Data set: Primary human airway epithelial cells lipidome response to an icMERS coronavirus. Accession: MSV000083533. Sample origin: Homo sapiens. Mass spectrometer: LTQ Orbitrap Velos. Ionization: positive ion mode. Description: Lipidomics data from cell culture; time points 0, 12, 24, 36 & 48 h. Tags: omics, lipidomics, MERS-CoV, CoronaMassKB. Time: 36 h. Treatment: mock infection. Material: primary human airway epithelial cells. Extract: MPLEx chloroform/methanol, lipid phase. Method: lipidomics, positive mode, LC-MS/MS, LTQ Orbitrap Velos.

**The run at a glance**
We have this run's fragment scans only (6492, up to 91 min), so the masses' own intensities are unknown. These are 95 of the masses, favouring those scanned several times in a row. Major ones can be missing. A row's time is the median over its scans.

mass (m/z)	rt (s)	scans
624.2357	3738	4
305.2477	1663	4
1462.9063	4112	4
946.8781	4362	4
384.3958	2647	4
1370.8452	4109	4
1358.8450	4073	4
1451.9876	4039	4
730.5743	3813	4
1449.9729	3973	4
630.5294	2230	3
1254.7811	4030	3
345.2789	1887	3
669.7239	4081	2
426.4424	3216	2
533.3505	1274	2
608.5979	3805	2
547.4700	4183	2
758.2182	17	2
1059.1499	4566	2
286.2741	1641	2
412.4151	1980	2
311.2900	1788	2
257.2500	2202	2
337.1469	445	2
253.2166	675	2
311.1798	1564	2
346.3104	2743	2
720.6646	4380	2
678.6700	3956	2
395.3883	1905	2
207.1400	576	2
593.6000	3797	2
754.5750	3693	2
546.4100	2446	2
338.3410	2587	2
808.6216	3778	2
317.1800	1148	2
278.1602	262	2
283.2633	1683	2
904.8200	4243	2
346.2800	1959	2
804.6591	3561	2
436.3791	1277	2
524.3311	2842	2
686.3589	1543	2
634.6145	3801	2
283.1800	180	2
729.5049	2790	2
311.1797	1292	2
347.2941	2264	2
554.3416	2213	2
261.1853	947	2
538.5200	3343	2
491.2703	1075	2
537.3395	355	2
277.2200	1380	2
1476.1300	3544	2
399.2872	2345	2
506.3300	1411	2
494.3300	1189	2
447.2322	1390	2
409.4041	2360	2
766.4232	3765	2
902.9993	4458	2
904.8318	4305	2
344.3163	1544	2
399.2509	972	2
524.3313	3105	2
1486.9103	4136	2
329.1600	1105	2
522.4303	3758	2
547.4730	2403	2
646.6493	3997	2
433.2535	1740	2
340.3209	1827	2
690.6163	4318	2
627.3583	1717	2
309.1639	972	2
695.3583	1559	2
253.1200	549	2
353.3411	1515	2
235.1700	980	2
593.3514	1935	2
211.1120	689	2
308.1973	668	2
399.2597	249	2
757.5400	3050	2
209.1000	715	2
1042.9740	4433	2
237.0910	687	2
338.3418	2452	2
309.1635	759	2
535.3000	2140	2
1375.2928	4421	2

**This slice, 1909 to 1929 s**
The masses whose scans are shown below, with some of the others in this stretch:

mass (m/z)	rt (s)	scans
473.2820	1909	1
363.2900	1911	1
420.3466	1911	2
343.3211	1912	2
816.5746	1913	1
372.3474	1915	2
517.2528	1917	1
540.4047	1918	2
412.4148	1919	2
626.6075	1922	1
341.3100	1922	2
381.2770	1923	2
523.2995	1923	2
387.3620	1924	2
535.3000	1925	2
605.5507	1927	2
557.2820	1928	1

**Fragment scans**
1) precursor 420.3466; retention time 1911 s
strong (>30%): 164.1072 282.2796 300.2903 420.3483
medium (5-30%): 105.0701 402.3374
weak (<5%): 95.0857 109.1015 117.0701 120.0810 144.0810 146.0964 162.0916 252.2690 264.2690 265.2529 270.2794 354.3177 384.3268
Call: Likely formula C26H45NO3 ([M+H]+, ion C26H46NO3+). Confidence 0.76.
Peaks: m/z 105.0701 C8H9+ | m/z 164.1072 C10H14NO+ | m/z 282.2796 C18H36NO+ (loss of C8H10O2) | m/z 300.2903 C18H38NO2+ (loss of C8H8O) | m/z 384.3268 C26H42NO+ (loss of 2 H2O) | m/z 402.3374 C26H44NO2+ (loss of H2O) | m/z 420.3483 precursor

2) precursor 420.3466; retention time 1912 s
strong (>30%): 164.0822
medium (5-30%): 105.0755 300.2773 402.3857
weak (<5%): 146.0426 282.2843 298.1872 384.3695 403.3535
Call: Composition C26H46NO3+; not identified further. A better scan would help confirm this.

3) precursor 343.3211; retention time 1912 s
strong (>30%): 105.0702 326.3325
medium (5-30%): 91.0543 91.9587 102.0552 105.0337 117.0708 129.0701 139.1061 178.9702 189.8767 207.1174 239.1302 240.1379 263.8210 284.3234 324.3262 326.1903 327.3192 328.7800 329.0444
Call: Tentative composition C21H43O3+. A better scan would help confirm this. Some main peaks are unassigned, so the spectrum may be mixed.

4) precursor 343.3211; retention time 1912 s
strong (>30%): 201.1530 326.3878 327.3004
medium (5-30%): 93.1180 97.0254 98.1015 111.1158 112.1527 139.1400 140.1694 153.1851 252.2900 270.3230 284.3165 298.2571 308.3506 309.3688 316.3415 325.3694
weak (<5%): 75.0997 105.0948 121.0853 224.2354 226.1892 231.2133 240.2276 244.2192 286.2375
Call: Tentative composition C21H43O3+. A better scan would help confirm this. Some main peaks are unassigned, so the spectrum may be mixed.

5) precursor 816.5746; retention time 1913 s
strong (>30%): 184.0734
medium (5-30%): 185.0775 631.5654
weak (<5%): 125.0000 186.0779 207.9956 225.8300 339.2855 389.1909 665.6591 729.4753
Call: [M+H]+ of PS 38:2, C44H82NO10P. Confidence 0.95.
Peaks: m/z 184.0734 C5H15NO4P+ | m/z 631.5654 C41H75O4+ (loss of C3H8NO6P)

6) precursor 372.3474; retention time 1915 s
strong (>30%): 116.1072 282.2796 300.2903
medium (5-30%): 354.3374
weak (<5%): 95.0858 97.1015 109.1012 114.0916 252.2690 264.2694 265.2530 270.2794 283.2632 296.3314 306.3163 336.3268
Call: Likely formula C22H45NO3 ([M+H]+, ion C22H46NO3+). Confidence 0.94.
Peaks: m/z 116.1072 C6H14NO+ | m/z 282.2796 C18H36NO+ (loss of C4H10O2) | m/z 296.3314 C20H42N+ (loss of C2H4O3) | m/z 300.2903 C18H38NO2+ (loss of C4H8O) | m/z 336.3268 C22H42NO+ (loss of 2 H2O) | m/z 354.3374 C22H44NO2+ (loss of H2O)

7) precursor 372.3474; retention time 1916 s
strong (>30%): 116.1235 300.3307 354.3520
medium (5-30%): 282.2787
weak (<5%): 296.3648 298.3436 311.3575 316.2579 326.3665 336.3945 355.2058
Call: Tentative composition C22H46NO3+. Some main peaks are unassigned, so the spectrum may be mixed.

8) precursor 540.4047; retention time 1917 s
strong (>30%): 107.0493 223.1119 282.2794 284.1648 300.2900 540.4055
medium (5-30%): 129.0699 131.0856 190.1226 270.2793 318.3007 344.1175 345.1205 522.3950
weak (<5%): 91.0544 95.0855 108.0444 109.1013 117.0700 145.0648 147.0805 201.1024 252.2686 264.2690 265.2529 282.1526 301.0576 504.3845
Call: Tentative composition C34H54NO4+. Confidence 0.76.
Peaks: m/z 107.0493 C7H7O+ | m/z 129.0699 C10H9+ | m/z 131.0856 C10H11+ | m/z 147.0805 C10H11O+ | m/z 190.1226 C12H16NO+ | m/z 223.1119 C16H15O+ | m/z 270.2793 C17H36NO+ | m/z 282.2794 C18H36NO+ | m/z 284.1648 C18H22NO2+ | m/z 300.2900 C18H38NO2+ | m/z 318.3007 C18H40NO3+ | m/z 522.3950 C34H52NO3+ (loss of H2O) | m/z 540.4055 precursor

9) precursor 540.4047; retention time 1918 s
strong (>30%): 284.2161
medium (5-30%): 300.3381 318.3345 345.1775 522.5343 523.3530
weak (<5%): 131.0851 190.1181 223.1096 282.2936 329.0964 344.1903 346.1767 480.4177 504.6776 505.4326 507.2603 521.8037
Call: Tentative composition C34H54NO4+. A better scan would help confirm this.

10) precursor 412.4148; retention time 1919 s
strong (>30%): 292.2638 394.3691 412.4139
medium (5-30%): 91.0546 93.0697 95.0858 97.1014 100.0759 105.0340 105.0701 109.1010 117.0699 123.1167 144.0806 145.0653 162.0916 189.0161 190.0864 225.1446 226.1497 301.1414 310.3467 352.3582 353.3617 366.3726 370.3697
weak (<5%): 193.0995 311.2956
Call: Tentative composition C26H54NO2+.

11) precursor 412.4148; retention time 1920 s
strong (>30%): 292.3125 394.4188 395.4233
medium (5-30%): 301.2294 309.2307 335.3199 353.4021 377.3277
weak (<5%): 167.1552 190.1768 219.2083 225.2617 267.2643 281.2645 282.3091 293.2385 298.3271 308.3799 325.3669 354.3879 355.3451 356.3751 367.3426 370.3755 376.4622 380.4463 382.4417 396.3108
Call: Tentative composition C26H54NO2+. A better scan would help confirm this. Some main peaks are unassigned, so the spectrum may be mixed.

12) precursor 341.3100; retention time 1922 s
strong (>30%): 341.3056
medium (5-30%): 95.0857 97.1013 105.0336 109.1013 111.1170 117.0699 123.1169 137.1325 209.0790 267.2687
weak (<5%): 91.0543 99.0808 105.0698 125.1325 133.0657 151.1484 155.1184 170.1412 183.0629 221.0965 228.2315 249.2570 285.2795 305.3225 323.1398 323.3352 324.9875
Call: Fragments with one fitting formula: 137.1325 C10H17+, 125.1325 C9H17+, 123.1169 C9H15+, 117.0699 C9H9+, 111.1170 C8H15+, 109.1013 C8H13+, 105.0698 C8H9+, 99.0808 C6H11O+, 97.1013 C7H13+, 95.0857 C7H11+, 91.0543 C7H7+. Possible markers: 91.0543 (benzyl or tropylium). No confident formula. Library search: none.

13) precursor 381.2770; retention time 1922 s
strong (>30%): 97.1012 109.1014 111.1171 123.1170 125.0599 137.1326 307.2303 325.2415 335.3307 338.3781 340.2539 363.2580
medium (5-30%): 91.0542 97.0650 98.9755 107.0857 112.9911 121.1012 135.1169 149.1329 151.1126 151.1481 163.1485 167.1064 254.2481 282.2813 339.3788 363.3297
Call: Fragments with one fitting formula: 163.1485 C12H19+, 151.1481 C11H19+, 151.1126 C10H15O+, 149.1329 C11H17+, 137.1326 C10H17+, 135.1169 C10H15+, 125.0599 C7H9O2+, 123.1170 C9H15+, 121.1012 C9H13+, 111.1171 C8H15+, 109.1014 C8H13+, 107.0857 C8H11+, 97.1012 C7H13+, 97.0650 C6H9O+, 91.0542 C7H7+. Possible markers: 91.0542 (benzyl or tropylium). No confident formula. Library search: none.

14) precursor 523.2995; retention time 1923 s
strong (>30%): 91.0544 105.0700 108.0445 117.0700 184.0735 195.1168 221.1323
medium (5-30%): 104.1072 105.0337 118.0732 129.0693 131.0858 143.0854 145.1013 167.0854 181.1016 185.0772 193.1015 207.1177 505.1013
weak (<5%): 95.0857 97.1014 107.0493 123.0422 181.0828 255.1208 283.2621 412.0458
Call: Fragments with one fitting formula: 145.1013 C11H13+, 143.0854 C11H11+, 131.0858 C10H11+, 129.0693 C10H9+, 117.0700 C9H9+, 108.0445 C6H6NO+, 105.0700 C8H9+, 104.1072 C5H14NO+, 91.0544 C7H7+. Possible markers: 104.1072 (choline), 91.0544 (benzyl or tropylium). No confident formula. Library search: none.

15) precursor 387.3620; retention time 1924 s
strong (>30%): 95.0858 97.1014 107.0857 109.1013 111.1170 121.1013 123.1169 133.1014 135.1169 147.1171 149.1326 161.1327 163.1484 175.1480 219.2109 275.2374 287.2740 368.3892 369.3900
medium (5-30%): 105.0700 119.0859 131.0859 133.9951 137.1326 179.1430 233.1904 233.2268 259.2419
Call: Fragments with one fitting formula: 163.1484 C12H19+, 161.1327 C12H17+, 149.1326 C11H17+, 147.1171 C11H15+, 137.1326 C10H17+, 135.1169 C10H15+, 133.1014 C10H13+, 131.0859 C10H11+, 123.1169 C9H15+, 121.1013 C9H13+, 119.0859 C9H11+, 111.1170 C8H15+, 109.1013 C8H13+, 107.0857 C8H11+, 105.0700 C8H9+, 97.1014 C7H13+, 95.0858 C7H11+. No confident formula. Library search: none.

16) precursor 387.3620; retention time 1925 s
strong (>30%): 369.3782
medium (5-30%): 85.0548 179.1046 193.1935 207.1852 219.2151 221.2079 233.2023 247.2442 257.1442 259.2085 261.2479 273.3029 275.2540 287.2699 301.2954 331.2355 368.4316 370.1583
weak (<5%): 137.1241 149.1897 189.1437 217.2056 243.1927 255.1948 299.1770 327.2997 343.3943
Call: Composition C27H47O+; not identified further. A better scan would help confirm this. Some main peaks are unassigned, so the spectrum may be mixed.

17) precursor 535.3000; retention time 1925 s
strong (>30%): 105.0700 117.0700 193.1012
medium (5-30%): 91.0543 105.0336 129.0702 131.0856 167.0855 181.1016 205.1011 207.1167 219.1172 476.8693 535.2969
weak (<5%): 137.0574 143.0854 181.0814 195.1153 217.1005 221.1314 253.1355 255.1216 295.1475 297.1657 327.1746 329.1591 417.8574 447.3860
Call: Fragments with one fitting formula: 131.0856 C10H11+, 129.0702 C10H9+, 117.0700 C9H9+, 105.0700 C8H9+, 91.0543 C7H7+. Possible markers: 91.0543 (benzyl or tropylium). No confident formula. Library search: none.

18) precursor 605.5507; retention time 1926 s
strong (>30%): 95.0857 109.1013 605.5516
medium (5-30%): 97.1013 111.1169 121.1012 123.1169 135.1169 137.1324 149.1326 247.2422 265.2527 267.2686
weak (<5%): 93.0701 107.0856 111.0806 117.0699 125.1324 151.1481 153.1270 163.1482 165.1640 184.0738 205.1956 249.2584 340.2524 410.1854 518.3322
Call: Likely formula C39H74O5 ([M+H-H2O]+, ion C39H73O4+). Confidence 0.94.
Peaks: m/z 93.0701 C7H9+ | m/z 95.0857 C7H11+ | m/z 97.1013 C7H13+ | m/z 107.0856 C8H11+ | m/z 109.1013 C8H13+ | m/z 111.1169 C8H15+ | m/z 117.0699 C9H9+ | m/z 121.1012 C9H13+ | m/z 123.1169 C9H15+ | m/z 125.1324 C9H17+ | m/z 135.1169 C10H15+ | m/z 137.1324 C10H17+ | m/z 149.1326 C11H17+ | m/z 151.1481 C11H19+ | m/z 153.1270 C10H17O+ | m/z 163.1482 C12H19+ | m/z 165.1640 C12H21+ | m/z 247.2422 C18H31+ | m/z 249.2584 C18H33+ | m/z 265.2527 C18H33O+ | m/z 267.2686 C18H35O+ | m/z 605.5516 precursor

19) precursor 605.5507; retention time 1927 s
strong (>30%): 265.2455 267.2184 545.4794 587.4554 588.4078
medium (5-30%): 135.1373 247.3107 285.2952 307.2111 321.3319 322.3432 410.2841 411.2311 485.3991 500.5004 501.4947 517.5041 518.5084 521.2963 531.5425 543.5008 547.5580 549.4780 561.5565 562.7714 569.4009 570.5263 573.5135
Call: Composition C39H73O4+; not identified further. A better scan would help confirm this.

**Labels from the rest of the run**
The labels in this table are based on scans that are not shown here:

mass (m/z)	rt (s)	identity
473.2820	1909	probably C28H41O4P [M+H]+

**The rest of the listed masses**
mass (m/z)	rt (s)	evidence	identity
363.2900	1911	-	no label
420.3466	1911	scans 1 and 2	probably C26H45NO3 [M+H]+
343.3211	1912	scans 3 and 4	tentatively C21H43O3+ (the spectrum may be mixed)
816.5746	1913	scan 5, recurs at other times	PS 38:2, C44H82NO10P [M+H]+ (perhaps background, or a peak's tail)
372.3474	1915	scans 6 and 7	probably C22H45NO3 [M+H]+
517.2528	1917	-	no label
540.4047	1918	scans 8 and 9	tentatively C34H54NO4+
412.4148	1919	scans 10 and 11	tentatively C26H54NO2+
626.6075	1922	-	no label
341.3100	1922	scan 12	no label
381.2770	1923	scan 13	no label
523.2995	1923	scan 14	no label
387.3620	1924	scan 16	probably C27H47O+ (the spectrum may be mixed)
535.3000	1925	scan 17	no label
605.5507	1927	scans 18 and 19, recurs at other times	probably C39H74O5 [M+H-H2O]+ (perhaps background, or a peak's tail)
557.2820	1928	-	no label